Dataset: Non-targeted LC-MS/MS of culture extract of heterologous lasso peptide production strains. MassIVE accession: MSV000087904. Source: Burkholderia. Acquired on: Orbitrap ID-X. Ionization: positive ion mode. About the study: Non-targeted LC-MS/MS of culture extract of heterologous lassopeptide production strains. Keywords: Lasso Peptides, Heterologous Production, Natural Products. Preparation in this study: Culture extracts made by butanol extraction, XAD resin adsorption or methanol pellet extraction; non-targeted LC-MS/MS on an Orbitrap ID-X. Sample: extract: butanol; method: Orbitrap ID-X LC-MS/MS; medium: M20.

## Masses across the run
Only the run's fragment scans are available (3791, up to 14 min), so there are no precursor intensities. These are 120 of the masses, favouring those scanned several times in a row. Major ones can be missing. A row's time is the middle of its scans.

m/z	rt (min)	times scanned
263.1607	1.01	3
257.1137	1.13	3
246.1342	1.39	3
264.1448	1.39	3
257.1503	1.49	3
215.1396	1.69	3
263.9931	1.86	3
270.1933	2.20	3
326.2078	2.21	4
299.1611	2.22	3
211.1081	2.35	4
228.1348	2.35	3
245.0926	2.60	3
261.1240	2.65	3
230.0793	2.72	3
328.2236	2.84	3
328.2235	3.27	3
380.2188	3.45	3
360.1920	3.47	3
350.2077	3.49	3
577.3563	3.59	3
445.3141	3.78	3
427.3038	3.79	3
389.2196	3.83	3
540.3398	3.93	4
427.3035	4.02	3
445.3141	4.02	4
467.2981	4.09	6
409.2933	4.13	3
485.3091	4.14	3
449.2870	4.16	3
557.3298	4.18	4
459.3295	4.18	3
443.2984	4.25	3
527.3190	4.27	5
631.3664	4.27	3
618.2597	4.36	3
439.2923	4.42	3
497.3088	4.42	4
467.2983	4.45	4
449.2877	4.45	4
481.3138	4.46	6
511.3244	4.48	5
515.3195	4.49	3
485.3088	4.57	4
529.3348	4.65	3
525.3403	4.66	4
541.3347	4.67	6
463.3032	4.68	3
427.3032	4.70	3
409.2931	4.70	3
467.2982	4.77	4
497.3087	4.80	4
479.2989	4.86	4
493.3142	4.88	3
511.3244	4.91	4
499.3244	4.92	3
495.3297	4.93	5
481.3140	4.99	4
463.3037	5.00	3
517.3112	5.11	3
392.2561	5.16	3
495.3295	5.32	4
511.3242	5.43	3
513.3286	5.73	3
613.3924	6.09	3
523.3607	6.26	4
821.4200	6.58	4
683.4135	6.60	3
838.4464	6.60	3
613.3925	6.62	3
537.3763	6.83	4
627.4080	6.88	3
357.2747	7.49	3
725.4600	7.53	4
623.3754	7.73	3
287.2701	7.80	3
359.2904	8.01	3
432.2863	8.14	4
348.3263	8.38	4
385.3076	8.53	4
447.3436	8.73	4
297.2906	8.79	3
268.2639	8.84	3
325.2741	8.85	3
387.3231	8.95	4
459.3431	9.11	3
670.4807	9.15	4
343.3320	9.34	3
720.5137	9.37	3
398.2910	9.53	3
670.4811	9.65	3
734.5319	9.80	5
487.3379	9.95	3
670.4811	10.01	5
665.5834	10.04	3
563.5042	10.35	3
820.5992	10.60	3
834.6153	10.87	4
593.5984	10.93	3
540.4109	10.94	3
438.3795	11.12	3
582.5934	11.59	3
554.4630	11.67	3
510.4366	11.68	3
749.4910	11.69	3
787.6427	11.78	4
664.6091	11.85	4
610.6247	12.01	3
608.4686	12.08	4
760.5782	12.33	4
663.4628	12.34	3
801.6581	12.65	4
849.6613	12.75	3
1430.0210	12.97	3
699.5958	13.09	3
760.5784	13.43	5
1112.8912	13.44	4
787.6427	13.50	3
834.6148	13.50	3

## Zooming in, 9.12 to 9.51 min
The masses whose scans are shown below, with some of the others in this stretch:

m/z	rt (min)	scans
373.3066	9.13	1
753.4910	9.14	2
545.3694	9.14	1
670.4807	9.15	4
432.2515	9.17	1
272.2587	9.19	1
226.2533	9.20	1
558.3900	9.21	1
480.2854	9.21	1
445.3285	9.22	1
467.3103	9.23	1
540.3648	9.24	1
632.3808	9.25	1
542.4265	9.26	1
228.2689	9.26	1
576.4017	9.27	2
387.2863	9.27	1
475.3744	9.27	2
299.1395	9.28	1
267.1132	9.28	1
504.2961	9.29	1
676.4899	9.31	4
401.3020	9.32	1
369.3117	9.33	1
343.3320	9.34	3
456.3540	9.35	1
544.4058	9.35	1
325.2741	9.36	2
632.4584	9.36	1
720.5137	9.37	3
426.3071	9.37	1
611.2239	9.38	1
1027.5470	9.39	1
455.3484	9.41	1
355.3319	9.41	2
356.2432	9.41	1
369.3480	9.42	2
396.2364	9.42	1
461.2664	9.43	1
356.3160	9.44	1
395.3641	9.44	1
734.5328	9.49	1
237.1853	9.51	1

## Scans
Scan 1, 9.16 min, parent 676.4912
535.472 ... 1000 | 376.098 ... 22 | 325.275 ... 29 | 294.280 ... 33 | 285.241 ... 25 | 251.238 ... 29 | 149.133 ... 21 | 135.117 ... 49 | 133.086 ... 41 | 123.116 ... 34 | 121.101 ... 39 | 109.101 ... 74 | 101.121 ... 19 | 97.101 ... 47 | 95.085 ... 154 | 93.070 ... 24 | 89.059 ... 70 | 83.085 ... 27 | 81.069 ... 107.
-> Fragments are those of a phosphatidylethanolamine. Mass fits PE 31:1, C36H70NO8P, as [M+H]+.
Assigned peaks:
- 81.069 C6H9+
- 95.085 C7H11+
- 97.101 C7H13+
- 109.101 C8H13+
- 135.117 C10H15+
- 535.472 C34H63O4+

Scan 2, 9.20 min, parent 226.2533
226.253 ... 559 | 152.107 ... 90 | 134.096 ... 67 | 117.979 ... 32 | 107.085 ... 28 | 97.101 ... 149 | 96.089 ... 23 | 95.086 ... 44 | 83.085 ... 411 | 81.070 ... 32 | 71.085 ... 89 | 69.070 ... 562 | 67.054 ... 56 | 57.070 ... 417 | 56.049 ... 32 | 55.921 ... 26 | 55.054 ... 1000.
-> The ion is C15H32N+.
Assigned peaks:
- 55.054 C4H7+
- 57.070 C4H9+
- 67.054 C5H7+
- 69.070 C5H9+
- 71.085 C5H11+
- 83.085 C6H11+
- 95.086 C7H11+
- 97.101 C7H13+
- 226.253 C15H32N+ precursor

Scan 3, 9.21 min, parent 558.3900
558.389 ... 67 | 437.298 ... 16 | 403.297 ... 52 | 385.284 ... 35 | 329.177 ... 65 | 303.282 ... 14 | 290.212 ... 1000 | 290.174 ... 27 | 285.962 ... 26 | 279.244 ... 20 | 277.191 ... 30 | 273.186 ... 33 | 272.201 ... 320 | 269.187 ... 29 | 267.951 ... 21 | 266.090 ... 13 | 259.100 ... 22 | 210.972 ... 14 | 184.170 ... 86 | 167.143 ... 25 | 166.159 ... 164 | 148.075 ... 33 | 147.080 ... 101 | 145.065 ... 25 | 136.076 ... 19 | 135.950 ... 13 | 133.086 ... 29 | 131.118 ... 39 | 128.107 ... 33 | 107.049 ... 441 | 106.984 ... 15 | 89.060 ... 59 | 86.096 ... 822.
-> Small ions: 166.159 C11H20N+, 107.049 C7H7O+, 89.060 C4H9O2+, 86.096 C5H12N+. Possible markers: 86.096 (leucine or isoleucine immonium).

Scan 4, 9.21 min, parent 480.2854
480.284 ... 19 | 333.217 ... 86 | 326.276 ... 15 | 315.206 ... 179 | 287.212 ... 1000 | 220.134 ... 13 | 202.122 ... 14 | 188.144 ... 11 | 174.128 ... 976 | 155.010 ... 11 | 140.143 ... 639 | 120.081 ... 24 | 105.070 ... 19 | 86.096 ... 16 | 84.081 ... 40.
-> Ion C28H38N3O4+, likely [M+H]+ of C28H37N3O4; structure open. Likely class: Carboxylic acids and derivatives.
Assigned peaks:
- 140.143 C9H18N+
- 174.128 C12H16N+
- 287.212 C18H27N2O+
- 315.206 C19H27N2O2+
- 333.217 C19H29N2O3+
- 480.284 C28H38N3O4+ precursor

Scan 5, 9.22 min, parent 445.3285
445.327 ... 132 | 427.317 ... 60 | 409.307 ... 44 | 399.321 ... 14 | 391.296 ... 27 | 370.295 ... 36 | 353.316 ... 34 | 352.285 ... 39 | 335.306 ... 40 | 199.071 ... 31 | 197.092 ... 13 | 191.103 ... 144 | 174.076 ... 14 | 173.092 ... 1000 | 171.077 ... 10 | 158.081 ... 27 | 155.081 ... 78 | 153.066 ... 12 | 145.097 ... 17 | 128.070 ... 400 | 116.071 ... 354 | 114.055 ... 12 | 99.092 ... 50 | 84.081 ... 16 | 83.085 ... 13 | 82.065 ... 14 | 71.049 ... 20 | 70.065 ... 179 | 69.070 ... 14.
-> Ion C23H45N2O6+, likely [M+H]+ of C23H44N2O6; structure open. Likely class: Carboxylic acids and derivatives.
Assigned peaks:
- 70.065 C4H8N+
- 99.092 C5H11N2+
- 116.071 C5H10NO2+
- 128.070 C6H10NO2+
- 155.081 C7H11N2O2+
- 173.092 C7H13N2O3+
- 191.103 C7H15N2O4+
- 409.307 C23H41N2O4+ (loss of 2 H2O)
- 427.317 C23H43N2O5+ (loss of H2O)
- 445.327 C23H45N2O6+ precursor

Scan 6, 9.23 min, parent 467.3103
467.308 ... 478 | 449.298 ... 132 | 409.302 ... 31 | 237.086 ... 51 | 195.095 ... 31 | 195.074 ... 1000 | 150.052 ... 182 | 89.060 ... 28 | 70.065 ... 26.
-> Appears at about the same time as scan 5, and the two masses fit one molecule, C23H44N2O6, as [M+H]+ there and [M+Na]+ here. So this ion is probably C23H44N2NaO6+.
Assigned peaks:
- 150.052 C6H9NNaO2+
- 195.074 C7H12N2NaO3+
- 449.298 C23H42N2NaO5+ (loss of H2O)
- 467.308 C23H44N2NaO6+ precursor

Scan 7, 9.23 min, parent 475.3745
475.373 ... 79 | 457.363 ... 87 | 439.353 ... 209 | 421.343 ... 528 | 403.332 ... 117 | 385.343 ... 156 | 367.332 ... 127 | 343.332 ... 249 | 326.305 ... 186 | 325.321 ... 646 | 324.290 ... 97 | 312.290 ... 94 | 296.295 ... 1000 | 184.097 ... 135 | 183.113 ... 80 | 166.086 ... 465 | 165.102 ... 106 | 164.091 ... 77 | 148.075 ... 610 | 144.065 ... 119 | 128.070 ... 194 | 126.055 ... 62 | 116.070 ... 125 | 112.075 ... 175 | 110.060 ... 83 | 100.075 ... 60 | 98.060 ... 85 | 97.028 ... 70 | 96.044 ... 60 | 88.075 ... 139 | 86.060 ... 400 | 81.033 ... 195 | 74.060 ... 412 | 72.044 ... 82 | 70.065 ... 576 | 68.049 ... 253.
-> Ion C25H51N2O6+, likely [M+H]+ of C25H50N2O6; structure open.
Assigned peaks:
- 68.049 C4H6N+
- 70.065 C4H8N+
- 72.044 C3H6NO+
- 74.060 C3H8NO+
- 81.033 C5H5O+
- 86.060 C4H8NO+
- 88.075 C4H10NO+
- 96.044 C5H6NO+
- 97.028 C5H5O2+
- 98.060 C5H8NO+
- 100.075 C5H10NO+
- 110.060 C6H8NO+
- 112.075 C6H10NO+
- 116.070 C5H10NO2+
- 126.055 C6H8NO2+
- 128.070 C6H10NO2+
- 144.065 C6H10NO3+
- 148.075 C9H10NO+
- 164.091 C6H14NO4+
- 165.102 C9H13N2O+
- 166.086 C9H12NO2+
- 183.113 C9H15N2O2+
- 184.097 C9H14NO3+
- 296.295 C19H38NO+
- 312.290 C19H38NO2+
- 324.290 C20H38NO2+
- 325.321 C20H41N2O+
- 326.305 C20H40NO2+
- 343.332 C20H43N2O2+
- 367.332 C22H43N2O2+
- 385.343 C22H45N2O3+ (loss of C3H6O3)
- 403.332 C25H43N2O2+
- 421.343 C25H45N2O3+ (loss of 3 H2O)
- 439.353 C25H47N2O4+ (loss of 2 H2O)
- 457.363 C25H49N2O5+ (loss of H2O)
- 475.373 C25H51N2O6+ precursor

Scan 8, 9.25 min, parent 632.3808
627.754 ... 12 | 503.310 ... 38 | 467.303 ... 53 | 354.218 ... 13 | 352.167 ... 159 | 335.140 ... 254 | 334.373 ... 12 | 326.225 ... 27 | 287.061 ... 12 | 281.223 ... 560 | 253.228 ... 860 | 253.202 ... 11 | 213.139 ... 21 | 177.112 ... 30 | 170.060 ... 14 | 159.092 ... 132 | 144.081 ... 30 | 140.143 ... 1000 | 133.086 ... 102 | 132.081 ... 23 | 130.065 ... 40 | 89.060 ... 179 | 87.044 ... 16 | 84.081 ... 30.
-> Small ions: 159.092 C10H11N2+, 140.143 C9H18N+, 133.086 C6H13O3+, 89.060 C4H9O2+. Possible markers: 89.060 (polyethylene glycol unit).

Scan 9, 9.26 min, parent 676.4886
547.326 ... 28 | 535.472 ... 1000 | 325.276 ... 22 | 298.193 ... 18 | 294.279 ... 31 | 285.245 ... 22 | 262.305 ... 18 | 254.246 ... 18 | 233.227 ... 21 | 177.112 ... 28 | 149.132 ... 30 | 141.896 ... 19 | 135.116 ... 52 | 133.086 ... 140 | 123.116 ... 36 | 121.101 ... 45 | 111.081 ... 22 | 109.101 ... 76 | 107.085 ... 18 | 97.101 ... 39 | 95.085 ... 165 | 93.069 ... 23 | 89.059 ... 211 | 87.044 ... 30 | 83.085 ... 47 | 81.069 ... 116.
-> The ion is C36H71NO8P+. Likely class: Glycerophospholipids.
Assigned peaks:
- 81.069 C6H9+
- 83.085 C6H11+
- 95.085 C7H11+
- 109.101 C8H13+
- 121.101 C9H13+
- 135.116 C10H15+
- 535.472 C34H63O4+

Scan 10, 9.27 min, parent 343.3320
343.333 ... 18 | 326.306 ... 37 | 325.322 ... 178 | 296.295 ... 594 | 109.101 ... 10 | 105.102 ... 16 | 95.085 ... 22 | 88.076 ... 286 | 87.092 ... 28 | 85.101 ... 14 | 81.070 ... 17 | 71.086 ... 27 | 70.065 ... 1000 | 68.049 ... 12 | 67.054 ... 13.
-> The ion is C20H43N2O2+.
Assigned peaks:
- 70.065 C4H8N+
- 88.076 C4H10NO+
- 296.295 C19H38NO+ (loss of CH5NO)
- 325.322 C20H41N2O+ (loss of H2O)
- 343.333 C20H43N2O2+ precursor

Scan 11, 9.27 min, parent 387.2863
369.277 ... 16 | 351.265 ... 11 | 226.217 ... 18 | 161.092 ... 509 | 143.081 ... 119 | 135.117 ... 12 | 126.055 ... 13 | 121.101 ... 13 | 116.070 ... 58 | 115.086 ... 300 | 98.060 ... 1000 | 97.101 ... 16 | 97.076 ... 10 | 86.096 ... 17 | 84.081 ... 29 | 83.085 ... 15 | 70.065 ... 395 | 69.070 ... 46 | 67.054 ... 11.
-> Level 3: related to the [M+H]+ ion of 3-hydroxytetradecanoyl L-2-aminoadipic acid, CCCCCCCCCCCC(O)CC(=O)NC(CCCC(=O)O)C(=O)O, with +HN -O (-0.9840 Da). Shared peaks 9, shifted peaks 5. Likely C20H38N2O5, observed as [M+H]+. The link is tentative.
Assigned peaks:
- 67.054 C5H7+
- 69.070 C5H9+
- 70.065 C4H8N+
- 83.085 C6H11+
- 97.076 C5H9N2+
- 97.101 C7H13+
- 98.060 C5H8NO+
- 115.086 C5H11N2O+
- 116.070 C5H10NO2+
- 121.101 C9H13+
- 135.117 C10H15+
- 143.081 C6H11N2O2+
- 161.092 C6H13N2O3+
- 226.217 C14H28NO+
- 351.265 C20H35N2O3+ (loss of 2 H2O)

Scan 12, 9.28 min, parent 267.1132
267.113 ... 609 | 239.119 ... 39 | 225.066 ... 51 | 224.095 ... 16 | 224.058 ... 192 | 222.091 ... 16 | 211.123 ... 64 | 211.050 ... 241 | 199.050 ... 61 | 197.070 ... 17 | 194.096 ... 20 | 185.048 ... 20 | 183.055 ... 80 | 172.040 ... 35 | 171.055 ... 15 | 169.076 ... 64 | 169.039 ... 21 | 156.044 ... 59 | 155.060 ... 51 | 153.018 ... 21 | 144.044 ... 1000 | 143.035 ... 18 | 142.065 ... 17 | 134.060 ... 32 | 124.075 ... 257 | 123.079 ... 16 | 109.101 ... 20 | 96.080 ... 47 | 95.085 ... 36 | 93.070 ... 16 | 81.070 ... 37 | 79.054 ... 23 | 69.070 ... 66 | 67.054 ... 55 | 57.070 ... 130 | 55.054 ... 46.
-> Ion C16H15N2O2+, likely [M+H]+ of C16H14N2O2; structure open.
Assigned peaks:
- 55.054 C4H7+
- 57.070 C4H9+
- 67.054 C5H7+
- 69.070 C5H9+
- 96.080 C6H10N+
- 124.075 C7H10NO+
- 144.044 C9H6NO+
- 155.060 C10H7N2+
- 156.044 C10H6NO+
- 169.076 C11H9N2+ (loss of C5H6O2)
- 183.055 C11H7N2O+ (loss of C5H8O)
- 199.050 C11H7N2O2+ (loss of C5H8)
- 211.050 C12H7N2O2+ (loss of C4H8)
- 211.123 C14H15N2+ (loss of C2O2)
- 224.058 C13H8N2O2+•
- 225.066 C13H9N2O2+ (loss of C3H6)
- 267.113 C16H15N2O2+ precursor

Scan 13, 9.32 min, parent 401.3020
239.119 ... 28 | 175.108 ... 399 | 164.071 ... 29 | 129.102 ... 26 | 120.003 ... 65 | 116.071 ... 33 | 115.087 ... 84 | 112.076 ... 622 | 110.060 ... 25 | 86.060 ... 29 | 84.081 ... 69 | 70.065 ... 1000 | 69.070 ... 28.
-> Formula only (level 4): C21H40N2O5, [M+H]+.
Assigned peaks:
- 70.065 C4H8N+
- 84.081 C5H10N+
- 112.076 C6H10NO+
- 115.087 C5H11N2O+
- 175.108 C7H15N2O3+

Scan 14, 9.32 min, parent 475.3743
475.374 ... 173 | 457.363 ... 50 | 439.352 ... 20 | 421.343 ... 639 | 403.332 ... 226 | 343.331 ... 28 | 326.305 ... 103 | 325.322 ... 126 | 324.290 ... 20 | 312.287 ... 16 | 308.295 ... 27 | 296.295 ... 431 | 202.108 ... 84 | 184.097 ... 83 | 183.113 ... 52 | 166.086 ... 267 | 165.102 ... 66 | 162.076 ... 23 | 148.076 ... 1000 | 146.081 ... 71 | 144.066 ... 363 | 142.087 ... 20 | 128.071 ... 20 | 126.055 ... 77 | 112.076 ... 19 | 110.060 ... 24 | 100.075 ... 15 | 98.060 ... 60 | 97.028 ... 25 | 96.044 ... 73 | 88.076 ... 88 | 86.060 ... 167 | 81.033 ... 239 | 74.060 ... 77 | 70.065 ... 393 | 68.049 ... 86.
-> Ion C25H51N2O6+, likely [M+H]+ of C25H50N2O6; structure open.
Assigned peaks:
- 68.049 C4H6N+
- 70.065 C4H8N+
- 74.060 C3H8NO+
- 81.033 C5H5O+
- 86.060 C4H8NO+
- 88.076 C4H10NO+
- 96.044 C5H6NO+
- 98.060 C5H8NO+
- 126.055 C6H8NO2+
- 144.066 C6H10NO3+
- 146.081 C6H12NO3+
- 148.076 C9H10NO+
- 165.102 C9H13N2O+
- 166.086 C9H12NO2+
- 183.113 C9H15N2O2+
- 184.097 C9H14NO3+
- 202.108 C9H16NO4+
- 296.295 C19H38NO+
- 325.322 C20H41N2O+
- 326.305 C20H40NO2+
- 403.332 C25H43N2O2+
- 421.343 C25H45N2O3+ (loss of 3 H2O)
- 457.363 C25H49N2O5+ (loss of H2O)
- 475.374 C25H51N2O6+ precursor

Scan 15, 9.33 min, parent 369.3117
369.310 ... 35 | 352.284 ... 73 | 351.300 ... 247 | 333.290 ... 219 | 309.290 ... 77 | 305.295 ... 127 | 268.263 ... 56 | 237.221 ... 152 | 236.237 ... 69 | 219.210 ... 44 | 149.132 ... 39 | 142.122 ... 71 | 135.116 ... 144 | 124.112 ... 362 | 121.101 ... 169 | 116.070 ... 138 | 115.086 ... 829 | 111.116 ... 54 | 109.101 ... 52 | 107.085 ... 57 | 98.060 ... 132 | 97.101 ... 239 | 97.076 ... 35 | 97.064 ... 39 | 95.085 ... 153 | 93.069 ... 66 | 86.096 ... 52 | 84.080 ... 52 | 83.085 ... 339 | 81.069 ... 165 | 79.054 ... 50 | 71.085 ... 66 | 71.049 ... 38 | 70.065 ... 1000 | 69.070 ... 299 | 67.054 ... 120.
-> The ion is C21H41N2O3+. Likely class: Carboxylic acids and derivatives.
Assigned peaks:
- 67.054 C5H7+
- 69.070 C5H9+
- 70.065 C4H8N+
- 71.085 C5H11+
- 79.054 C6H7+
- 81.069 C6H9+
- 83.085 C6H11+
- 84.080 C5H10N+
- 86.096 C5H12N+
- 93.069 C7H9+
- 95.085 C7H11+
- 97.101 C7H13+
- 98.060 C5H8NO+
- 107.085 C8H11+
- 109.101 C8H13+
- 111.116 C8H15+
- 115.086 C5H11N2O+
- 116.070 C5H10NO2+
- 121.101 C9H13+
- 124.112 C8H14N+
- 135.116 C10H15+
- 142.122 C8H16NO+
- 219.210 C16H27+
- 236.237 C16H30N+
- 237.221 C16H29O+
- 268.263 C17H34NO+
- 305.295 C20H37N2+ (loss of CH2O2 + H2O)
- 309.290 C19H37N2O+ (loss of C2H4O2)
- 333.290 C21H37N2O+ (loss of 2 H2O)
- 351.300 C21H39N2O2+ (loss of H2O)
- 352.284 C21H38NO3+ (loss of NH3)
- 369.310 C21H41N2O3+ precursor

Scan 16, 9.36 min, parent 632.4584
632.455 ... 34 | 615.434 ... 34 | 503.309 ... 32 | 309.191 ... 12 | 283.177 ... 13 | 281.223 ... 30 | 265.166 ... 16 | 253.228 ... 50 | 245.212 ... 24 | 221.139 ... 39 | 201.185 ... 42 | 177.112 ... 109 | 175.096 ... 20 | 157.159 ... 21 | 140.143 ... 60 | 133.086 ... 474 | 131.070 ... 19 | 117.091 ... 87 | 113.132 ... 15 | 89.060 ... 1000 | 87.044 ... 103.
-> The ion is C30H66NO12+. Likely class: Organooxygen compounds.
Assigned peaks:
- 87.044 C4H7O2+
- 89.060 C4H9O2+
- 117.091 C6H13O2+
- 133.086 C6H13O3+
- 177.112 C8H17O4+
- 201.185 C12H25O2+
- 632.455 C30H66NO12+ precursor

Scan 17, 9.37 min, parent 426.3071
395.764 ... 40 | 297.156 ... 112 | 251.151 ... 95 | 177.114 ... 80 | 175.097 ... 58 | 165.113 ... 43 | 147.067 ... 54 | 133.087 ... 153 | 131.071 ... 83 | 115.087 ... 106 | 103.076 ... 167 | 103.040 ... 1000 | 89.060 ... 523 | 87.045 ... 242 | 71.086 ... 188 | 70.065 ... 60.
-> Ion C20H44NO8+, likely [M+NH4]+ of C20H40O8; structure open. Likely class: Carboxylic acids and derivatives.
Assigned peaks:
- 71.086 C5H11+
- 87.045 C4H7O2+
- 89.060 C4H9O2+
- 103.040 C4H7O3+
- 103.076 C5H11O2+
- 131.071 C6H11O3+
- 133.087 C6H13O3+
- 165.113 C7H17O4+
- 175.097 C8H15O4+

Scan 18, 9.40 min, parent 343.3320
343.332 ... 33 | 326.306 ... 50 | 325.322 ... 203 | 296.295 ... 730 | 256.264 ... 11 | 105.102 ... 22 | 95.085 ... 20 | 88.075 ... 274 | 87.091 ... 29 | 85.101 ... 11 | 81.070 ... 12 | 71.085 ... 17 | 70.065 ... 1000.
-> Ion C20H43N2O2+, likely [M+H]+ of C20H42N2O2; structure open.
Assigned peaks:
- 70.065 C4H8N+
- 88.075 C4H10NO+
- 296.295 C19H38NO+ (loss of CH5NO)
- 325.322 C20H41N2O+ (loss of H2O)
- 326.306 C20H40NO2+ (loss of NH3)
- 343.332 C20H43N2O2+ precursor

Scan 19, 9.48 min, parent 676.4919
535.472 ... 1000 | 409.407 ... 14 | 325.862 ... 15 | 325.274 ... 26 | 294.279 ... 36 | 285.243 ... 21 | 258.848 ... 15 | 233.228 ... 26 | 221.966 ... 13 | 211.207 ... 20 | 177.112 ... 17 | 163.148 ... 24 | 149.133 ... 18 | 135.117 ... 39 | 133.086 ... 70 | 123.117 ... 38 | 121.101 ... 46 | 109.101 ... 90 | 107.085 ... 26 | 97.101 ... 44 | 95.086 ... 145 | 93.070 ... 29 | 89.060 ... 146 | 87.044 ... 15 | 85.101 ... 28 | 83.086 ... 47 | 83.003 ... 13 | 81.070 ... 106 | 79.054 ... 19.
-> PE 31:1, C36H70NO8P, [M+H]+; phosphatidylethanolamine by its class-specific fragments.
Assigned peaks:
- 81.070 C6H9+
- 83.086 C6H11+
- 95.086 C7H11+
- 97.101 C7H13+
- 109.101 C8H13+
- 121.101 C9H13+
- 535.472 C34H63O4+

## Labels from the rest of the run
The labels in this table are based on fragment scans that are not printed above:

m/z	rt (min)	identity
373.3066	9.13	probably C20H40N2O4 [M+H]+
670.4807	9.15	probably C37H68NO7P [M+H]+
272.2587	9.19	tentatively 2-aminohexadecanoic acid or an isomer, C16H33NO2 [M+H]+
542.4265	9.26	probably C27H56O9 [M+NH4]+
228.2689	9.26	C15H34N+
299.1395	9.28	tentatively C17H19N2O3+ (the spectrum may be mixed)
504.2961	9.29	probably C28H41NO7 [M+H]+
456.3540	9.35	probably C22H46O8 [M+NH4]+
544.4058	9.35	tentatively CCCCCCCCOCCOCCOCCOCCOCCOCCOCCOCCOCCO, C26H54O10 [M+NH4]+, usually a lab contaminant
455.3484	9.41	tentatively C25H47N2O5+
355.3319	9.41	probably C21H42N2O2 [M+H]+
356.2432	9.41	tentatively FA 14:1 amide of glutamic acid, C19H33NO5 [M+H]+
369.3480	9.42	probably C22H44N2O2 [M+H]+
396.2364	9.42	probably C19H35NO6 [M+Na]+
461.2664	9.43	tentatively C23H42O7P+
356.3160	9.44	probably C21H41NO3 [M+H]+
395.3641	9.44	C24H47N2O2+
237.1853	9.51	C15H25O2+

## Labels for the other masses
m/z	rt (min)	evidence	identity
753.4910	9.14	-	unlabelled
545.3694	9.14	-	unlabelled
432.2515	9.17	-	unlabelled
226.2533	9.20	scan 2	C15H32N+
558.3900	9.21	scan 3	unlabelled
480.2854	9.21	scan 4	probably C28H37N3O4 [M+H]+
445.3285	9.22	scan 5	probably C23H44N2O6 [M+H]+
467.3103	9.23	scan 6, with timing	probably [M+Na]+ of the molecule that gives 445.3285 (C23H44N2O6)
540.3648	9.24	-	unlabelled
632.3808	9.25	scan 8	unlabelled
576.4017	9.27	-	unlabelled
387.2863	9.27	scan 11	probably C20H38N2O5 [M+H]+
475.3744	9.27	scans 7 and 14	probably C25H50N2O6 [M+H]+
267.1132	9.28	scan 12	probably C16H14N2O2 [M+H]+
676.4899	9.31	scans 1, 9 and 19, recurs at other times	PE 31:1, C36H70NO8P [M+H]+ (perhaps background, or a peak's tail)
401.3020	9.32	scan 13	probably C21H40N2O5 [M+H]+
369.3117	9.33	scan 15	C21H41N2O3+
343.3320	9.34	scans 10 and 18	probably C20H42N2O2 [M+H]+
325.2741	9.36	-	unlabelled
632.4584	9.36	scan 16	C30H66NO12+
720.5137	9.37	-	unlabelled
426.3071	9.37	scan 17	probably C20H40O8 [M+NH4]+
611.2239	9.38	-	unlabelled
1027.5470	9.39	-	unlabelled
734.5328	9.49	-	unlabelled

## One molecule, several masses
- At 9.22 min, 2 masses probably come from one molecule, C23H44N2O6: 445.3285 [M+H]+ and 467.3103 [M+Na]+.